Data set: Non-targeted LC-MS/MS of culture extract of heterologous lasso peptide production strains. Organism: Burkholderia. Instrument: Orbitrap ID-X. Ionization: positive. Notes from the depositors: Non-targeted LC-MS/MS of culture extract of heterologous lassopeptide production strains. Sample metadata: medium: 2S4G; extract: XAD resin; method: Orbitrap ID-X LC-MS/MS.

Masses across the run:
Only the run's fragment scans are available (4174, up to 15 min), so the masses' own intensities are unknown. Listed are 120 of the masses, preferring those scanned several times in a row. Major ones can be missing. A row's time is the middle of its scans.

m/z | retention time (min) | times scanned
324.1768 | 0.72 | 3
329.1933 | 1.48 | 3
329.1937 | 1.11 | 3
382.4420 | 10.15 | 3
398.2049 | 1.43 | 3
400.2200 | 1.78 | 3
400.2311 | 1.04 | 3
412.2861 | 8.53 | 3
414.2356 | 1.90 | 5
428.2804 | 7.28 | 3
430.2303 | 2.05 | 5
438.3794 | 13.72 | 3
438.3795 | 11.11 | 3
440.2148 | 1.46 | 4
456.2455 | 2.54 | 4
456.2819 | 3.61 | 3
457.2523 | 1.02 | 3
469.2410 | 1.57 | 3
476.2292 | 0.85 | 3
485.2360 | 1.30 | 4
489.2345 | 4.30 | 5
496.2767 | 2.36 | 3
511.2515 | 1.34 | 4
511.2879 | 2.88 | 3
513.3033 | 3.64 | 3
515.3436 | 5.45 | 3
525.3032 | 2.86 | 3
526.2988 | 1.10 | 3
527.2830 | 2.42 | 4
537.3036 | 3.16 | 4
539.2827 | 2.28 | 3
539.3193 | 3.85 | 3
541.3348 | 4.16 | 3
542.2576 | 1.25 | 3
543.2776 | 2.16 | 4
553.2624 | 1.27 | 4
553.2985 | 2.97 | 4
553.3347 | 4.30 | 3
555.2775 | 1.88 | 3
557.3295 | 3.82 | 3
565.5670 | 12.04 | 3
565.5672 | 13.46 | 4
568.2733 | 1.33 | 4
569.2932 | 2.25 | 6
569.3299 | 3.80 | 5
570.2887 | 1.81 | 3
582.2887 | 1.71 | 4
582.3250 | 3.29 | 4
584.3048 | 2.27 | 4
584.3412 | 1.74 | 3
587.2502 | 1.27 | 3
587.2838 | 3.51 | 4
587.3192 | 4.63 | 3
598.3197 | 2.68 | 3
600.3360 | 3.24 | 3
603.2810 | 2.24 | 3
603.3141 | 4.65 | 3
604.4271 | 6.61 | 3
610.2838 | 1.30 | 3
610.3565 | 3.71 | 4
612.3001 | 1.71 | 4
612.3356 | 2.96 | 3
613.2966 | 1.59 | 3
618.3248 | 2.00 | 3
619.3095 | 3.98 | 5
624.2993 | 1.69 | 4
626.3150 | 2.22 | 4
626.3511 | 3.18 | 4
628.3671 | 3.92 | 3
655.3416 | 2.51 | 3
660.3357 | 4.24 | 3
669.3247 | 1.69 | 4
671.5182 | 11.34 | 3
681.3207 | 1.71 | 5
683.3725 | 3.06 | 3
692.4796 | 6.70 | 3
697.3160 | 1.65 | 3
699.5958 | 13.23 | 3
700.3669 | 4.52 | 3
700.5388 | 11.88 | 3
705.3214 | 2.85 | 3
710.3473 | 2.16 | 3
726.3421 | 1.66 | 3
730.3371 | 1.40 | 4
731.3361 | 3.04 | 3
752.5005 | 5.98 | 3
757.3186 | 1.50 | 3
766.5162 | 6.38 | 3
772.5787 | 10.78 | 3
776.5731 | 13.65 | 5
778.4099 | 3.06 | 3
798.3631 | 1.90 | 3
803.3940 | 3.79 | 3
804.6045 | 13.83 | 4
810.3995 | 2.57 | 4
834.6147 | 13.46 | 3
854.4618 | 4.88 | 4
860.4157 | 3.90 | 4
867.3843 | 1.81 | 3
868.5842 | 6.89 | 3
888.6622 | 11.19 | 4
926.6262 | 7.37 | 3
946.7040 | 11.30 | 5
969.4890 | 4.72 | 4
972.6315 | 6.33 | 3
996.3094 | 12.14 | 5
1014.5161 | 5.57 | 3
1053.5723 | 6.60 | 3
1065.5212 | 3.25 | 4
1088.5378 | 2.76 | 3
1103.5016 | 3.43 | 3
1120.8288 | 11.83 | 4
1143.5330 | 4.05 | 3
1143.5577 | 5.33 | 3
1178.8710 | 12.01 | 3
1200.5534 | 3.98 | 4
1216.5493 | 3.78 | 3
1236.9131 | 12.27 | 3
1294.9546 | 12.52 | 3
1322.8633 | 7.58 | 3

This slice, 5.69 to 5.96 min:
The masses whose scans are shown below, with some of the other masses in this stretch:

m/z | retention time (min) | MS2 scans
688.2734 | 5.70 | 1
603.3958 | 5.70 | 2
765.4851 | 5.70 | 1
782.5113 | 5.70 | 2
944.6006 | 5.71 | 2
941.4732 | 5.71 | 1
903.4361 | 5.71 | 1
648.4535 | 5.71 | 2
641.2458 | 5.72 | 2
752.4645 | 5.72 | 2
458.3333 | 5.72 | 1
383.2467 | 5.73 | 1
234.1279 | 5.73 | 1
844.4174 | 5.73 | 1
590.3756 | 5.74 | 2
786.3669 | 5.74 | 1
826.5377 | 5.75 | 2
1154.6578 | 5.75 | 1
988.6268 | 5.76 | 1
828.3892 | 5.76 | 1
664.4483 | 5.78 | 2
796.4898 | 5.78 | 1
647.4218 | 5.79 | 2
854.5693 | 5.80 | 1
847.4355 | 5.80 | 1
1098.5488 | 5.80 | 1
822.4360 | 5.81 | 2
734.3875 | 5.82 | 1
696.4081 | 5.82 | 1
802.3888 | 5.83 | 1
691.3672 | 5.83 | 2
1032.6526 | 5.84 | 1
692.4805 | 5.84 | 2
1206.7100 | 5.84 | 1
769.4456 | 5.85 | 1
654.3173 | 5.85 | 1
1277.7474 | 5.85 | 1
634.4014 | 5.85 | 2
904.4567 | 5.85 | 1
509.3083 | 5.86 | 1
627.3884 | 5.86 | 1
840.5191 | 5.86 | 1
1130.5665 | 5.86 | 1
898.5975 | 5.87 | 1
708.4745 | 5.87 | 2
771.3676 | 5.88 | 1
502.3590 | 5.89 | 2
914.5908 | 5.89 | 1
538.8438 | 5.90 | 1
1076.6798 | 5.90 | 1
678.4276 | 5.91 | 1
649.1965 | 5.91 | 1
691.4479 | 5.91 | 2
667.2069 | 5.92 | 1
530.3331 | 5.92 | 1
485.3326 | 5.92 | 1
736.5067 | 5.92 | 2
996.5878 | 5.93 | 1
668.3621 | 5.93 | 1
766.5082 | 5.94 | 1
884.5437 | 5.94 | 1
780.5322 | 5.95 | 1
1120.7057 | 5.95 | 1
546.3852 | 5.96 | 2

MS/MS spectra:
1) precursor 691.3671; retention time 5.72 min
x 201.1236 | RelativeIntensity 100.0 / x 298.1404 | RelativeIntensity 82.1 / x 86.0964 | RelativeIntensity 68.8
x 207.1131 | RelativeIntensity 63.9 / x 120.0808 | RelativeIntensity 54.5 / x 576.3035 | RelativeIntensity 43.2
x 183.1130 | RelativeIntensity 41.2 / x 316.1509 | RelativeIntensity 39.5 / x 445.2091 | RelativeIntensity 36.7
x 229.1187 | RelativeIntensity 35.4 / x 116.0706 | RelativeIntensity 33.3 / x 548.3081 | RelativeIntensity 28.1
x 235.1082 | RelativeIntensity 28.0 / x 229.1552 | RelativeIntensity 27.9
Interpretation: C33H51N6O10+; most likely C33H50N6O10 as [M+H]+. No structure assigned. Likely class: Polypeptides.
Annotated peaks: 576.3035 C28H42N5O8+ (loss of C5H9NO2); 548.3081 C27H42N5O7+ (loss of C6H9NO3); 445.2091 C22H29N4O6+; 316.1509 C13H22N3O6+; 298.1404 C13H20N3O5+; 235.1082 C12H15N2O3+; 229.1552 C11H21N2O3+; 229.1187 C10H17N2O4+; 207.1131 C11H15N2O2+; 201.1236 C9H17N2O3+; 183.1130 C9H15N2O2+; 120.0808 C8H10N+; 116.0706 C5H10NO2+; 86.0964 C5H12N+

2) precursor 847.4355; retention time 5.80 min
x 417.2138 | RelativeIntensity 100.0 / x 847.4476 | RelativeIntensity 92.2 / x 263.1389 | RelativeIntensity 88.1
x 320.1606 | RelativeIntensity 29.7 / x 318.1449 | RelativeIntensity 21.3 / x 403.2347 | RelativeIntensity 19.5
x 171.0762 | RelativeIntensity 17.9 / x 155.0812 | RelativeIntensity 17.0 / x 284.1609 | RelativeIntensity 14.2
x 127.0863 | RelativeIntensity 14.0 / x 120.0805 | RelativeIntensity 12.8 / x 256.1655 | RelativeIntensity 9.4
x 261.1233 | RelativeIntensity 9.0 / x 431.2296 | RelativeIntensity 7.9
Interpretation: By mass alone: 171.0762 C7H11N2O3+, 120.0805 C8H10N+. No confident formula. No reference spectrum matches.

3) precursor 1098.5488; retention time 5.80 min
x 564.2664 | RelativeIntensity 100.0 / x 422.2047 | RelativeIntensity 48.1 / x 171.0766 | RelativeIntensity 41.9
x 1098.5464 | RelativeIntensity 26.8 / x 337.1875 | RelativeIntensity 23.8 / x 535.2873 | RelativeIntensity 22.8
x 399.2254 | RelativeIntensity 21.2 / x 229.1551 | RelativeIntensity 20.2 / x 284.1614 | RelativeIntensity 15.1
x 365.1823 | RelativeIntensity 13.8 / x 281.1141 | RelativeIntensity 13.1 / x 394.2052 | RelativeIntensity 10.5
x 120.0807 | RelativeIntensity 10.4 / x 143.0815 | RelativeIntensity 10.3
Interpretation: By mass alone: 171.0766 C7H11N2O3+, 143.0815 C6H11N2O2+, 120.0807 C8H10N+. No confident formula. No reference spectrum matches.

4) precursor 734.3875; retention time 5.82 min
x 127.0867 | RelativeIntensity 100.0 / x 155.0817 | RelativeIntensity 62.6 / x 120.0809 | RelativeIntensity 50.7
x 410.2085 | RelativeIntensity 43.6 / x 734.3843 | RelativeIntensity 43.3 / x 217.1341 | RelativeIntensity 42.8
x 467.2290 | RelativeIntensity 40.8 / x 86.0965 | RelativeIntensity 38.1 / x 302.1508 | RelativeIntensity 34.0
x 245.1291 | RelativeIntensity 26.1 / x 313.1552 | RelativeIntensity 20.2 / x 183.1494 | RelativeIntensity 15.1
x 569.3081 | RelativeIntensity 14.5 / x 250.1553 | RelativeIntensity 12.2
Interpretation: By mass alone: 120.0809 C8H10N+, 86.0965 C5H12N+. No confident formula. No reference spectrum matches.

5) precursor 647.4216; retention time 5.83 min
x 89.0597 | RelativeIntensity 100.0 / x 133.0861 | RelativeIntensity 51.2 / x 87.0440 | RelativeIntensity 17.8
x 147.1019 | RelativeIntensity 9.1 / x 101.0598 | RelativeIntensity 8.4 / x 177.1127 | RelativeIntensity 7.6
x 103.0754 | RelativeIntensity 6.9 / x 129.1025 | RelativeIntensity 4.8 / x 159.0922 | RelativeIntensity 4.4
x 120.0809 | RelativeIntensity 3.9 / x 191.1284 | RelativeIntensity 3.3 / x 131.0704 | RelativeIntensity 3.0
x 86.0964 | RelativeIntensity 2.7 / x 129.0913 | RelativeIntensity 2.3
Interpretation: Ion formula probably C30H63O14+. Likely class: Organooxygen compounds.
Annotated peaks: 177.1127 C8H17O4+; 147.1019 C7H15O3+; 133.0861 C6H13O3+; 103.0754 C5H11O2+; 101.0598 C5H9O2+; 89.0597 C4H9O2+; 87.0440 C4H7O2+

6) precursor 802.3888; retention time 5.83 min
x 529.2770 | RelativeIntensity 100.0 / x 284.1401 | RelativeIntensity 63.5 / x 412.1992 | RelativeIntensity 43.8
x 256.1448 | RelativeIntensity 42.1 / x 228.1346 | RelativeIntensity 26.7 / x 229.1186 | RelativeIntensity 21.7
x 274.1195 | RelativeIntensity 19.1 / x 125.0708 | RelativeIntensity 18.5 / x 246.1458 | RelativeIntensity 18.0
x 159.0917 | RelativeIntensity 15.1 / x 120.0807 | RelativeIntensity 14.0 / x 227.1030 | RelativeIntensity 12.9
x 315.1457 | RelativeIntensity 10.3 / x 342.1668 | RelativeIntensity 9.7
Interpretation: C40H52N9O9+; most likely C40H51N9O9 as [M+H]+. No structure assigned. Likely class: Carboxylic acids and derivatives.
Annotated peaks: 529.2770 C26H37N6O6+; 315.1457 C16H19N4O3+; 284.1401 C16H18N3O2+; 274.1195 C14H16N3O3+; 256.1448 C15H18N3O+; 229.1186 C10H17N2O4+; 228.1346 C10H18N3O3+; 227.1030 C10H15N2O4+; 159.0917 C10H11N2+; 125.0708 C6H9N2O+; 120.0807 C8H10N+

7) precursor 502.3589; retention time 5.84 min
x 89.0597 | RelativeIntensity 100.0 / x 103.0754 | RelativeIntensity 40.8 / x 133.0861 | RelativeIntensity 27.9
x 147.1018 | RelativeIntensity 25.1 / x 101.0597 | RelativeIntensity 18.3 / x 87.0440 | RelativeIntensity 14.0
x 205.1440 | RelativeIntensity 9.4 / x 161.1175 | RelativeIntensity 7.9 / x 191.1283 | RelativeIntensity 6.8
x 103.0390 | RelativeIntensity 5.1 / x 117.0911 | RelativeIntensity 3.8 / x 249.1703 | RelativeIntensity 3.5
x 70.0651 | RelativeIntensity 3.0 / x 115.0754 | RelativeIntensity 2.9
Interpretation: C23H52NO10+; most likely C23H48O10 as [M+NH4]+. No structure assigned. Likely class: Organooxygen compounds.
Annotated peaks: 205.1440 C10H21O4+; 191.1283 C9H19O4+; 161.1175 C8H17O3+; 147.1018 C7H15O3+; 133.0861 C6H13O3+; 103.0754 C5H11O2+; 103.0390 C4H7O3+; 101.0597 C5H9O2+; 89.0597 C4H9O2+; 87.0440 C4H7O2+

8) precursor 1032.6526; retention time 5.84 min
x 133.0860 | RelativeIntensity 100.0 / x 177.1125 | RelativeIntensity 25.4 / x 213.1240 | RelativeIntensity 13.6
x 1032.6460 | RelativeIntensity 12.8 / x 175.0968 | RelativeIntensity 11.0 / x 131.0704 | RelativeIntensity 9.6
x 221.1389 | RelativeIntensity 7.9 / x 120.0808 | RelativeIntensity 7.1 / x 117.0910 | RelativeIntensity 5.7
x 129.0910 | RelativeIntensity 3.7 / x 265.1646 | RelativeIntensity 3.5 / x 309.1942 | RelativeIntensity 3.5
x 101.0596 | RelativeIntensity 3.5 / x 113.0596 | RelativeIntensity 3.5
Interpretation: By mass alone: 133.0860 C6H13O3+, 131.0704 C6H11O3+, 120.0808 C8H10N+, 117.0910 C6H13O2+. No confident formula. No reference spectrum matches.

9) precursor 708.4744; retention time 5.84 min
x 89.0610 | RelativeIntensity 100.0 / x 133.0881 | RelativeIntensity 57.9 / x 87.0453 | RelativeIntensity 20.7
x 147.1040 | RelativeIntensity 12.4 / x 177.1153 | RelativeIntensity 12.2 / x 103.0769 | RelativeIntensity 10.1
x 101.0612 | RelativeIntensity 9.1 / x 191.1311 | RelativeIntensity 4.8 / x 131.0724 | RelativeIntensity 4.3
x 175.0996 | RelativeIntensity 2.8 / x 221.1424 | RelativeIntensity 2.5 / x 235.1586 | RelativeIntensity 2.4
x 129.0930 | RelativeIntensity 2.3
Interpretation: Ion formula probably C32H70NO15+. Another ion of the same compound would help confirm this.

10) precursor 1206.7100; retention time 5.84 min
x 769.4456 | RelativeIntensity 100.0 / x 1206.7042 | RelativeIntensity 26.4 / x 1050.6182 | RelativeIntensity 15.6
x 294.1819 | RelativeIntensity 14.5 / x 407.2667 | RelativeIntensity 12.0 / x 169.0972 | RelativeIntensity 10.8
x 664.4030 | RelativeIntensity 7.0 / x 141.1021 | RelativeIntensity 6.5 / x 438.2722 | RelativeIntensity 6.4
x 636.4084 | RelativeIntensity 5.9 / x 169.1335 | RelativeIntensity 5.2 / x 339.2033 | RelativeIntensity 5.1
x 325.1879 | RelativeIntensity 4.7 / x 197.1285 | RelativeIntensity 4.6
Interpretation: By mass alone: 169.1335 C9H17N2O+, 169.0972 C8H13N2O2+, 141.1021 C7H13N2O+. No confident formula. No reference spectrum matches.

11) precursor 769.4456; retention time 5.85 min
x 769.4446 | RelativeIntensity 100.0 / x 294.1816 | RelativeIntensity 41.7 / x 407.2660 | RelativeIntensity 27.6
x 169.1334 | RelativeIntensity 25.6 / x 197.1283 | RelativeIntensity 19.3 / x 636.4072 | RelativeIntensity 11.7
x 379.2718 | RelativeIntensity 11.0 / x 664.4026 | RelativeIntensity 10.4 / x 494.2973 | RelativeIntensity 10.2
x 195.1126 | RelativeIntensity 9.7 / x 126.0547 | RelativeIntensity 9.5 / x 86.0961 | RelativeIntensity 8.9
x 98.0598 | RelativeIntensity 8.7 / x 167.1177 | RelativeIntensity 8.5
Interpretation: By mass alone: 86.0961 C5H12N+. No confident formula. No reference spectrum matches.

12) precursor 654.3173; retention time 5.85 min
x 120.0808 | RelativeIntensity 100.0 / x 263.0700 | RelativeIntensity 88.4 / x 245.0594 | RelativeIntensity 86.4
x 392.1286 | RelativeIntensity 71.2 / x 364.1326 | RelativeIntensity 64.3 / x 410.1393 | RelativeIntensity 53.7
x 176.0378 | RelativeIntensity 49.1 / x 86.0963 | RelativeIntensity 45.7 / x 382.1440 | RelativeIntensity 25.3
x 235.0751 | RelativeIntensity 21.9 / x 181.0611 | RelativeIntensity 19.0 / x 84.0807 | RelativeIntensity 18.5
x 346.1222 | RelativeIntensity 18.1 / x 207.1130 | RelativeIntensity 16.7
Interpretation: Ion formula probably C33H44N5O9+. This scan alone may not settle the call.
Annotated peaks: 346.1222 C25H16NO+; 263.0700 C17H11O3+; 245.0594 C17H9O2+; 235.0751 C16H11O2+; 207.1130 C11H15N2O2+; 181.0611 C8H9N2O3+; 120.0808 C8H10N+; 86.0963 C5H12N+; 84.0807 C5H10N+

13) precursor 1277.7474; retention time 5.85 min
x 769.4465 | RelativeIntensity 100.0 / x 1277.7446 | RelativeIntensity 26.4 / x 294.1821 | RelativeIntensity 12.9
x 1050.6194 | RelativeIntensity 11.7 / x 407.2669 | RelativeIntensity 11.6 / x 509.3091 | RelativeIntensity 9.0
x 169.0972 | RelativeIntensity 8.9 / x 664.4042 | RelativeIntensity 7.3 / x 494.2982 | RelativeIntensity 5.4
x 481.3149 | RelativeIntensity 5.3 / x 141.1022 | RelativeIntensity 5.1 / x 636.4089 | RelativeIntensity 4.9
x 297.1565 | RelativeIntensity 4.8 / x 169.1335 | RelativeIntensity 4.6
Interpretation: By mass alone: 169.0972 C8H13N2O2+, 141.1022 C7H13N2O+. No confident formula. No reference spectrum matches.

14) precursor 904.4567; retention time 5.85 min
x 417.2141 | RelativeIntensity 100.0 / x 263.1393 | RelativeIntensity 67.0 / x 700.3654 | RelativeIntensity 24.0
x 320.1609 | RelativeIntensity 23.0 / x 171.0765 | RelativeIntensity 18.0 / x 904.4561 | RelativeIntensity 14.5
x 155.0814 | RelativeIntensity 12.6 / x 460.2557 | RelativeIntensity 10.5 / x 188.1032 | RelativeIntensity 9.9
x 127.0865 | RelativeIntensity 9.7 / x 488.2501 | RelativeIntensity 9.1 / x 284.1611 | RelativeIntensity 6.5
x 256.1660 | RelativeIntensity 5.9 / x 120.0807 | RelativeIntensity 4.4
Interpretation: By mass alone: 171.0765 C7H11N2O3+. No confident formula. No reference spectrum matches.

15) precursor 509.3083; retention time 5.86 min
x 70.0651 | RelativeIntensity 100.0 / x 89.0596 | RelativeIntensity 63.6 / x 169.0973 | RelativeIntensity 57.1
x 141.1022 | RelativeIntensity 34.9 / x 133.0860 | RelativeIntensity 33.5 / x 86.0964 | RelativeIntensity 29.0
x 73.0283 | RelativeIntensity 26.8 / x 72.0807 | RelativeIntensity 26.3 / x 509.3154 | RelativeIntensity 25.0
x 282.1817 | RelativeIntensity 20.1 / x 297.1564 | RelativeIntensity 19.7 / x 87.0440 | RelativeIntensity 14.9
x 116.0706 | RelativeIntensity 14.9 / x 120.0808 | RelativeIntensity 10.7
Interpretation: C24H41N6O6+; most likely C24H40N6O6 as [M+H]+. No structure assigned. Likely class: Carboxylic acids and derivatives.
Annotated peaks: 297.1564 C13H21N4O4+; 282.1817 C14H24N3O3+; 169.0973 C8H13N2O2+; 141.1022 C7H13N2O+; 120.0808 C8H10N+; 116.0706 C5H10NO2+; 87.0440 C4H7O2+; 86.0964 C5H12N+; 73.0283 C3H5O2+; 72.0807 C4H10N+; 70.0651 C4H8N+

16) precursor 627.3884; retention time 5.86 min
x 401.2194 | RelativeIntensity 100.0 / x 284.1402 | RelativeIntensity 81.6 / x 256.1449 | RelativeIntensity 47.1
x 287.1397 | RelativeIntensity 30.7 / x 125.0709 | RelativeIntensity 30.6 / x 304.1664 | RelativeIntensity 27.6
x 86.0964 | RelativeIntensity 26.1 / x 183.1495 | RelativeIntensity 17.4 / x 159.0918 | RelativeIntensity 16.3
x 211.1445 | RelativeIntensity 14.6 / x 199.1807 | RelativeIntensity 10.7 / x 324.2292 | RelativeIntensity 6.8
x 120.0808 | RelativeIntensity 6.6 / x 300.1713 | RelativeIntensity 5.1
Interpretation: C33H51N6O6+; most likely C33H50N6O6 as [M+H]+. No structure assigned. Likely class: Polypeptides.
Annotated peaks: 401.2194 C21H29N4O4+; 324.2292 C17H30N3O3+; 304.1664 C16H22N3O3+; 300.1713 C17H22N3O2+; 287.1397 C16H19N2O3+; 284.1402 C16H18N3O2+; 256.1449 C15H18N3O+; 211.1445 C11H19N2O2+; 199.1807 C11H23N2O+; 183.1495 C10H19N2O+; 159.0918 C10H11N2+; 125.0709 C6H9N2O+; 120.0808 C8H10N+; 86.0964 C5H12N+
Ranked candidates for C33H50N6O6 [M+H]+: 8% CCC(C)C(N)C(=O)NC(C(=O)N1CCCC1C(=O)NC(Cc1c[nH]c2ccccc12)C(=O)NC(C(=O)O)C(C)C)C(C)CC (in silico); 7% CCC(C)C(NC(=O)C(N)CC(C)C)C(=O)N1CCCC1C(=O)NC(Cc1c[nH]c2ccccc12)C(=O)NC(C(=O)O)C(C)C (in silico); 85% something else

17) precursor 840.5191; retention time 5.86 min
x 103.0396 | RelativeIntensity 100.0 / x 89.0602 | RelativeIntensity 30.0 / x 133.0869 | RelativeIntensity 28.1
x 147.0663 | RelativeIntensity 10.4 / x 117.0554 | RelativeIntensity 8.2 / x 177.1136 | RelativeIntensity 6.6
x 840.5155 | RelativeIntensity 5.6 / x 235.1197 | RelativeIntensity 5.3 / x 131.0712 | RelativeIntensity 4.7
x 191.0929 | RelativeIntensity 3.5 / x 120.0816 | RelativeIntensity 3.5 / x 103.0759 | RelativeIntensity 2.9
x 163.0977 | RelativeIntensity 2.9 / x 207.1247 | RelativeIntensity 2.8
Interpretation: By mass alone: 103.0396 C4H7O3+, 89.0602 C4H9O2+. No confident formula. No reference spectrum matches.

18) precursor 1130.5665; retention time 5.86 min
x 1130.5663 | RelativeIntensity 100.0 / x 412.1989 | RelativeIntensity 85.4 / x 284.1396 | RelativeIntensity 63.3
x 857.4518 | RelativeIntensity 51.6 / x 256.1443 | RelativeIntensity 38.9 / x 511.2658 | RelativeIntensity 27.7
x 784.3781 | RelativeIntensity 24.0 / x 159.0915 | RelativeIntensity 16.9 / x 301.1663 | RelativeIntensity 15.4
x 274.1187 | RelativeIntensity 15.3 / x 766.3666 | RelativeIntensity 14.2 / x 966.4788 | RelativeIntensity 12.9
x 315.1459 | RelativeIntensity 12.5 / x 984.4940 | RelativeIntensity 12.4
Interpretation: By mass alone: 159.0915 C10H11N2+. No confident formula. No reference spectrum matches.

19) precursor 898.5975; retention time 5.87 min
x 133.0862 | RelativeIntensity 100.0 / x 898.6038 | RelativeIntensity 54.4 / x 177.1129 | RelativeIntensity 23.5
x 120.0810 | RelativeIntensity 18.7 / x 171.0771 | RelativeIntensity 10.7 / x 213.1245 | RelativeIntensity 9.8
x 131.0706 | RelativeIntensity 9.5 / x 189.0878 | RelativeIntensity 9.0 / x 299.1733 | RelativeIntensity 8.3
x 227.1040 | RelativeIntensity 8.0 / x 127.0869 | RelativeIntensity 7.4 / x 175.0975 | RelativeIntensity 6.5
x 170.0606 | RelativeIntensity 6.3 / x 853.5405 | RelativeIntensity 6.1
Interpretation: By mass alone: 133.0862 C6H13O3+, 131.0706 C6H11O3+, 120.0810 C8H10N+. No confident formula. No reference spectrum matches.

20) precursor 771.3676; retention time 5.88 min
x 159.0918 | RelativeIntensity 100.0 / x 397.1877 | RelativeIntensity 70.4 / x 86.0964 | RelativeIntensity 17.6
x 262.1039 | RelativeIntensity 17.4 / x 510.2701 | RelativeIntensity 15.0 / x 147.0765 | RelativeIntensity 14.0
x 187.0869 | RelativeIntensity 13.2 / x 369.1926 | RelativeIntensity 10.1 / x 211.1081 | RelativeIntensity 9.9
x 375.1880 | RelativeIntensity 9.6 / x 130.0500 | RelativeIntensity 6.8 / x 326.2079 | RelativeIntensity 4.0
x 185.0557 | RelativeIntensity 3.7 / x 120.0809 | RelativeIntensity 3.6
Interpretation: C36H51N8O11+; most likely C36H50N8O11 as [M+H]+. No structure assigned. Likely class: Polypeptides.
Annotated peaks: 211.1081 C10H15N2O3+; 187.0869 C11H11N2O+; 159.0918 C10H11N2+; 147.0765 C5H11N2O3+; 130.0500 C5H8NO3+; 86.0964 C5H12N+

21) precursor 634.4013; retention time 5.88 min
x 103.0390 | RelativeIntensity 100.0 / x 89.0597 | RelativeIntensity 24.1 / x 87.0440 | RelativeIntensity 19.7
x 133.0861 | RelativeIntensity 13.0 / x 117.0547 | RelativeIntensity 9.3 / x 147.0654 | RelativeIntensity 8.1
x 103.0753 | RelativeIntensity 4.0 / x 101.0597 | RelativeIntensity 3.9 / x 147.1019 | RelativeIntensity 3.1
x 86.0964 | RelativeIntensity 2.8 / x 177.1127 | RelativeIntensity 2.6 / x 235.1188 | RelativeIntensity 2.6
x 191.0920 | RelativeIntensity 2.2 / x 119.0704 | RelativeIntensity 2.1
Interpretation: C28H60NO14+; most likely C28H56O14 as [M+NH4]+. No structure assigned. Likely class: Carboxylic acids and derivatives.
Annotated peaks: 147.0654 C6H11O4+; 133.0861 C6H13O3+; 117.0547 C5H9O3+; 103.0753 C5H11O2+; 103.0390 C4H7O3+; 89.0597 C4H9O2+; 87.0440 C4H7O2+
Ranked candidates for C28H56O14 [M+NH4]+: 34% CC(C)(C)OC(=O)COCCOCCOCCOCCOCCOCCOCCOCCOCCOCCOCCO; 12% COC(=O)COCCOCCOCCOCCOCCOCCOCCOCCOCCOCCOCCOC(C)C; 5% CCOCCOCCOCCOCCOCCOCCOCCOCCOCCOCCOCCOCCC(=O)OC; 49% something else

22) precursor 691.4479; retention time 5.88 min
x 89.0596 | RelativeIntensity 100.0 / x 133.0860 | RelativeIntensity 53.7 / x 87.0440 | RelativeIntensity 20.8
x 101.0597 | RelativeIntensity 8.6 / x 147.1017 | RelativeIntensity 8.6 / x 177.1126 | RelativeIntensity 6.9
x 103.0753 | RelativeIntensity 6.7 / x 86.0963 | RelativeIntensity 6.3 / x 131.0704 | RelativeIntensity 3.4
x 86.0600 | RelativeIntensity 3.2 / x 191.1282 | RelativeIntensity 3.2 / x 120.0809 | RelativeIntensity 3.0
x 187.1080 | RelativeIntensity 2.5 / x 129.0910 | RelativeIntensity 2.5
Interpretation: Ion formula probably C32H67O15+.
Annotated peaks: 177.1126 C8H17O4+; 147.1017 C7H15O3+; 133.0860 C6H13O3+; 103.0753 C5H11O2+; 101.0597 C5H9O2+; 89.0596 C4H9O2+; 87.0440 C4H7O2+

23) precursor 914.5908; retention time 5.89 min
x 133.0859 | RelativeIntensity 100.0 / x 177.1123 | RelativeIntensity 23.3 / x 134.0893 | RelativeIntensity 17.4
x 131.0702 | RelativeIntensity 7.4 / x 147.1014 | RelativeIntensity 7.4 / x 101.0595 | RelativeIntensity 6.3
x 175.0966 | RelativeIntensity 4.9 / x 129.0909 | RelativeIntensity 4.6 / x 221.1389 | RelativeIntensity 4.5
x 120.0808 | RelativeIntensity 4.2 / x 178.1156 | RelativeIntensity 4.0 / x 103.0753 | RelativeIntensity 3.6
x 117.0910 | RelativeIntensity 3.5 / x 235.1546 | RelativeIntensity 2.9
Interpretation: C41H88NO20+; most likely C41H84O20 as [M+NH4]+. No structure assigned. Likely class: Organooxygen compounds.
Annotated peaks: 221.1389 C10H21O5+; 177.1123 C8H17O4+; 175.0966 C8H15O4+; 147.1014 C7H15O3+; 133.0859 C6H13O3+; 131.0702 C6H11O3+; 129.0909 C7H13O2+; 101.0595 C5H9O2+
Ranked candidates for C41H84O20 [M+NH4]+: 22% CCCOCCOCCOCCOCCOCCOCCOCCOCCOCCOCCOCCOCCOCCOCCOCCOCCOCCOCCOCCO; 78% something else

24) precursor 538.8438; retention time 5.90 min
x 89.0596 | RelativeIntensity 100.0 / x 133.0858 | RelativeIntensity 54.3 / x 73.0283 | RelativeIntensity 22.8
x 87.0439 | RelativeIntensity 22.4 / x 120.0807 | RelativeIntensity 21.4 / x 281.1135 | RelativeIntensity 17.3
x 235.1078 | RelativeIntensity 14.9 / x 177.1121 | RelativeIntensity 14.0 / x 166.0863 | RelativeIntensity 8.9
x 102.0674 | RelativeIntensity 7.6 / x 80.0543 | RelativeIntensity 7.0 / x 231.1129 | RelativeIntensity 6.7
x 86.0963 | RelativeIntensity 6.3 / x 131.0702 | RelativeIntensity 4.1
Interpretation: By mass alone: 133.0858 C6H13O3+, 120.0807 C8H10N+, 89.0596 C4H9O2+, 87.0439 C4H7O2+, 86.0963 C5H12N+, 73.0283 C3H5O2+. No confident formula. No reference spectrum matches.

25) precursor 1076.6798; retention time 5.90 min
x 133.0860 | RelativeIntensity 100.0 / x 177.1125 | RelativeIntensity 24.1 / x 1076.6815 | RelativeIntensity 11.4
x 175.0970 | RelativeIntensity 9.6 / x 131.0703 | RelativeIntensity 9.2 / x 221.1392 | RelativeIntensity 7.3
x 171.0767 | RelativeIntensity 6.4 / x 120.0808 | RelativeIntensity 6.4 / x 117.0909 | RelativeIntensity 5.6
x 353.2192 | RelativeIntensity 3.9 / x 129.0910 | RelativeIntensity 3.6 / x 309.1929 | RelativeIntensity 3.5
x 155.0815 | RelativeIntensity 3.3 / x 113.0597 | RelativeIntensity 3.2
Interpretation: By mass alone: 171.0767 C7H11N2O3+, 133.0860 C6H13O3+, 131.0703 C6H11O3+, 120.0808 C8H10N+, 117.0909 C6H13O2+. No confident formula. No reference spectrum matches.

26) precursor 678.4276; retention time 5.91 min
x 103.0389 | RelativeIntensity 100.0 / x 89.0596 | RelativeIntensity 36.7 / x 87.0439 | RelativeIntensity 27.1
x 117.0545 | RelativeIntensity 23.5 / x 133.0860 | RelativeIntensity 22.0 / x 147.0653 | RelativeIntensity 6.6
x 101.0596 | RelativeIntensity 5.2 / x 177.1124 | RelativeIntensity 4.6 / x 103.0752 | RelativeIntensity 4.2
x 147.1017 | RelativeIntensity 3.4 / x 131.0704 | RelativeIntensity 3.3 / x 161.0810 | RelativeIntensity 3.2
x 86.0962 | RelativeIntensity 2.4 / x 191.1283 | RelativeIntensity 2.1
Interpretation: C30H64NO15+; most likely C30H60O15 as [M+NH4]+. No structure assigned. Likely class: Carboxylic acids and derivatives.
Annotated peaks: 177.1124 C8H17O4+; 147.0653 C6H11O4+; 133.0860 C6H13O3+; 117.0545 C5H9O3+; 103.0752 C5H11O2+; 103.0389 C4H7O3+; 101.0596 C5H9O2+; 89.0596 C4H9O2+; 87.0439 C4H7O2+
Ranked candidates for C30H60O15 [M+NH4]+: 16% CC(C)(C)OC(=O)COCCOCCOCCOCCOCCOCCOCCOCCOCCOCCOCCOCCO; 8% COC(=O)COCCOCCOCCOCCOCCOCCOCCOCCOCCOCCOCCOCCOC(C)C; 76% something else

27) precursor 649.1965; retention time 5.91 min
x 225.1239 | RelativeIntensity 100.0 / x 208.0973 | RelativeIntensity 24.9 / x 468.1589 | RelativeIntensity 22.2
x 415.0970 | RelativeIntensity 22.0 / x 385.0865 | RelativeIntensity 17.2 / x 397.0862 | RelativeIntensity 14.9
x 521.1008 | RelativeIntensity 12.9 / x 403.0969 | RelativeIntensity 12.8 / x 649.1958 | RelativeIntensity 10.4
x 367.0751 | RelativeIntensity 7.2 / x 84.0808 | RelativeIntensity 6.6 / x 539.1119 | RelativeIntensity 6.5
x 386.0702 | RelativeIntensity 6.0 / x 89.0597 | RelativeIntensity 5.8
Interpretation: By mass alone: 89.0597 C4H9O2+, 84.0808 C5H10N+. No confident formula. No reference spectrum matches.

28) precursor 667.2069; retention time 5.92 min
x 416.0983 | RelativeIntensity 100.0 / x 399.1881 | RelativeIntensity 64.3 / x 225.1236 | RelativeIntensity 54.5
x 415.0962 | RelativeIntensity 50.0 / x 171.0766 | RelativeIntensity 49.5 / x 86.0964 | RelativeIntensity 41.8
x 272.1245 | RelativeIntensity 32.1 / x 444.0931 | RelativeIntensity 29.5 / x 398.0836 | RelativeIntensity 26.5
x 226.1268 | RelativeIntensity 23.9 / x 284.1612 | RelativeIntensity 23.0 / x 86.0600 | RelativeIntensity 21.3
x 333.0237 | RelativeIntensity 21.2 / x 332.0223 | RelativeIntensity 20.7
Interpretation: By mass alone: 171.0766 C7H11N2O3+, 86.0964 C5H12N+, 86.0600 C4H8NO+. No confident formula. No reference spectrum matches.

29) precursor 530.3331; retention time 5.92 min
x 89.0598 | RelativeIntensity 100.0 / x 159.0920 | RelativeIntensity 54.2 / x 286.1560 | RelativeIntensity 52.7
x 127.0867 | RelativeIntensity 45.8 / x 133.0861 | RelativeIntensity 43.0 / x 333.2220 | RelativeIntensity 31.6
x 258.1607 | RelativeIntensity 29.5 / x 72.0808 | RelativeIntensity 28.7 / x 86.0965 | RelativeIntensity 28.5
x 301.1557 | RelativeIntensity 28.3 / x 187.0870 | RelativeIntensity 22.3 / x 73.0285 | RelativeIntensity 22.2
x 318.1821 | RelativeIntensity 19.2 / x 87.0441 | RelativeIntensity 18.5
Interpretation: C28H44N5O5+; most likely C28H43N5O5 as [M+H]+. No structure assigned. This scan alone may not settle the call.
Annotated peaks: 333.2220 C24H29O+ (loss of C4H15N5O4); 318.1821 C17H24N3O3+; 301.1557 C17H21N2O3+; 286.1560 C16H20N3O2+; 258.1607 C15H20N3O+; 187.0870 C11H11N2O+; 159.0920 C10H11N2+; 87.0441 C4H7O2+; 86.0965 C5H12N+; 73.0285 C3H5O2+; 72.0808 C4H10N+

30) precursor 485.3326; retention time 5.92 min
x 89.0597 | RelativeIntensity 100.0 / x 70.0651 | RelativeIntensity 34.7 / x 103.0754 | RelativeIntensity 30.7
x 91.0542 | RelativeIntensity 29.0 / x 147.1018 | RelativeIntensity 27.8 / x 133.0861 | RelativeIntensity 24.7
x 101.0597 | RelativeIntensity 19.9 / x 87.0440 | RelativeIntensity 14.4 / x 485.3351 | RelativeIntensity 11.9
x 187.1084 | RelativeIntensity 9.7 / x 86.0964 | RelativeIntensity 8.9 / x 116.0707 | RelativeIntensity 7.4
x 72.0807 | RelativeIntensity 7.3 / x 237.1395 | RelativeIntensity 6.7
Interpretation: Comes out with scan 7, and together they fit one molecule, C23H48O10, as [M+NH4]+ there and [M+H]+ here. Without that clue: By mass alone: 147.1018 C7H15O3+, 133.0861 C6H13O3+, 116.0707 C5H10NO2+, 103.0754 C5H11O2+, 101.0597 C5H9O2+, 91.0542 C7H7+, 89.0597 C4H9O2+, 87.0440 C4H7O2+, 86.0964 C5H12N+, 72.0807 C4H10N+, 70.0651 C4H8N+. No confident formula. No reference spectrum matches.

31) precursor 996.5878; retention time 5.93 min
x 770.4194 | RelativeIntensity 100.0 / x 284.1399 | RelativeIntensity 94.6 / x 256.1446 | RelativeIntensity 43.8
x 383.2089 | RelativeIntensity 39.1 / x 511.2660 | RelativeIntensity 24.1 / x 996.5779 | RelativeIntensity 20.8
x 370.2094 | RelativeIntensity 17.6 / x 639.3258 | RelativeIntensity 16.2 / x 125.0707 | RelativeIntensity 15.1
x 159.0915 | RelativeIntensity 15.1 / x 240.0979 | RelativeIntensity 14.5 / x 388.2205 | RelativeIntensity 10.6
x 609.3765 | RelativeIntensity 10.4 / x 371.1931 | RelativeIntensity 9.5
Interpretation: By mass alone: 159.0915 C10H11N2+. No confident formula. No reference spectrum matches.

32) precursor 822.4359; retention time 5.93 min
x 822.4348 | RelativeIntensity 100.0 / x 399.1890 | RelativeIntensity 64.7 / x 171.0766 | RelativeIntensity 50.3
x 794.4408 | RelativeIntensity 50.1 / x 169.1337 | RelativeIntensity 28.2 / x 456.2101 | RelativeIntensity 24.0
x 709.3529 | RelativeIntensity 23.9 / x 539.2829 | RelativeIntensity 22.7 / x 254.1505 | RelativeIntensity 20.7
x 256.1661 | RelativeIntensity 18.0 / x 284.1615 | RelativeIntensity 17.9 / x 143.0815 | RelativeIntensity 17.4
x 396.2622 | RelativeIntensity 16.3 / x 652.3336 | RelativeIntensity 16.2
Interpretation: Neutral losses: CO to 794.4408. By mass alone: 171.0766 C7H11N2O3+, 169.1337 C9H17N2O+, 143.0815 C6H11N2O2+. No confident formula. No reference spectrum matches.

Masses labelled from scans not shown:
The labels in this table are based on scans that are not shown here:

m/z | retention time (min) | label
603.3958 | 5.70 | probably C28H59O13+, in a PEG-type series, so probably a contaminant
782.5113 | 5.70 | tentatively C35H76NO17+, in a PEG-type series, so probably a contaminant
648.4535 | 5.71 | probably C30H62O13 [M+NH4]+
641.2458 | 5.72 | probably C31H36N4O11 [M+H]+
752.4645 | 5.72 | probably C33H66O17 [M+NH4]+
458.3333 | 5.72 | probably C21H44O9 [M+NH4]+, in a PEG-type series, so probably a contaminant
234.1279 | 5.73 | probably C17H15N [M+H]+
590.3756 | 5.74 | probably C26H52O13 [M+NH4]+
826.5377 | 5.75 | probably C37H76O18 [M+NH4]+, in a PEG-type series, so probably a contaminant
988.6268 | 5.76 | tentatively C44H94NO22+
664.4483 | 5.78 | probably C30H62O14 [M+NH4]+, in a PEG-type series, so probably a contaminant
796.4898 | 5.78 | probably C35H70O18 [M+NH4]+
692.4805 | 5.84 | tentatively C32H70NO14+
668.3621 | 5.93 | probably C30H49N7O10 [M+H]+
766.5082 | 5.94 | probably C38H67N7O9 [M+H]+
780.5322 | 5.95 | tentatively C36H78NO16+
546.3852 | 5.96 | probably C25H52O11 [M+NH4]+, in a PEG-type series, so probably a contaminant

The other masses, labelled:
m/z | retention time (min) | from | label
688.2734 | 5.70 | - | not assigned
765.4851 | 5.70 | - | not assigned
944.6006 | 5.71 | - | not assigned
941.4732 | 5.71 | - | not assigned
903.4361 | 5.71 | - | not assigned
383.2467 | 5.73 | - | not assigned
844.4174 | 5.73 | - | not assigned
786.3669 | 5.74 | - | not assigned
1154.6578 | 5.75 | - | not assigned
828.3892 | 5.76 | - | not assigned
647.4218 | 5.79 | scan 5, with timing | probably [M+H]+ of the molecule that gives 664.4483 (C30H62O14), in a PEG-type series, so probably a contaminant
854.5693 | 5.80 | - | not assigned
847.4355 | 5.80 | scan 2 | not assigned
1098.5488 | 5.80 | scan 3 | not assigned
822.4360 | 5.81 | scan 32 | not assigned
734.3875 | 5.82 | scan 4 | not assigned
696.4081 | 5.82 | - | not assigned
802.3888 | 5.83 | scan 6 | probably C40H51N9O9 [M+H]+
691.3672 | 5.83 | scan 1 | probably C33H50N6O10 [M+H]+
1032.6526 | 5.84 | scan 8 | not assigned
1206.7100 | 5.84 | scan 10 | not assigned
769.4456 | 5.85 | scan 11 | not assigned
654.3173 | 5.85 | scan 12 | tentatively C33H44N5O9+
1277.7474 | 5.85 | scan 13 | not assigned
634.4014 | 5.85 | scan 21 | probably C28H56O14 [M+NH4]+
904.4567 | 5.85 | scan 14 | not assigned
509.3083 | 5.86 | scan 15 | probably C24H40N6O6 [M+H]+
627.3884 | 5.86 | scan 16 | probably C33H50N6O6 [M+H]+
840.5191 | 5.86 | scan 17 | not assigned
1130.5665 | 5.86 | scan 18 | not assigned
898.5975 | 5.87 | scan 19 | not assigned
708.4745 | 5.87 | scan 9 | tentatively C32H70NO15+, in a PEG-type series, so probably a contaminant
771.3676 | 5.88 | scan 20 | probably C36H50N8O11 [M+H]+
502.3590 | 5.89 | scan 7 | probably C23H48O10 [M+NH4]+, in a PEG-type series, so probably a contaminant
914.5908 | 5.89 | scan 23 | probably C41H84O20 [M+NH4]+
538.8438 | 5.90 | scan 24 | not assigned
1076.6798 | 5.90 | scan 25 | not assigned
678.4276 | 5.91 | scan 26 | probably C30H60O15 [M+NH4]+
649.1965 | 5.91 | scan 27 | not assigned
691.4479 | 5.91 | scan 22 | tentatively C32H67O15+, in a PEG-type series, so probably a contaminant
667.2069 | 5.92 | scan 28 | not assigned
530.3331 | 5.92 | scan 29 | probably C28H43N5O5 [M+H]+
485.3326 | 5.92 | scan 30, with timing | probably [M+H]+ of the molecule that gives 502.3590 (C23H48O10), in a PEG-type series, so probably a contaminant
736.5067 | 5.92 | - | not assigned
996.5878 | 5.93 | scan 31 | not assigned
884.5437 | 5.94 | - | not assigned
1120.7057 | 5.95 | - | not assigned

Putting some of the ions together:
- At 5.78 min, 2 masses probably come from one molecule, C30H62O14, in a PEG-type series, so probably a contaminant: 664.4483 [M+NH4]+ and 647.4218 [M+H]+.
- At 5.89 min, 2 masses probably come from one molecule, C23H48O10, in a PEG-type series, so probably a contaminant: 502.3590 [M+NH4]+ and 485.3326 [M+H]+.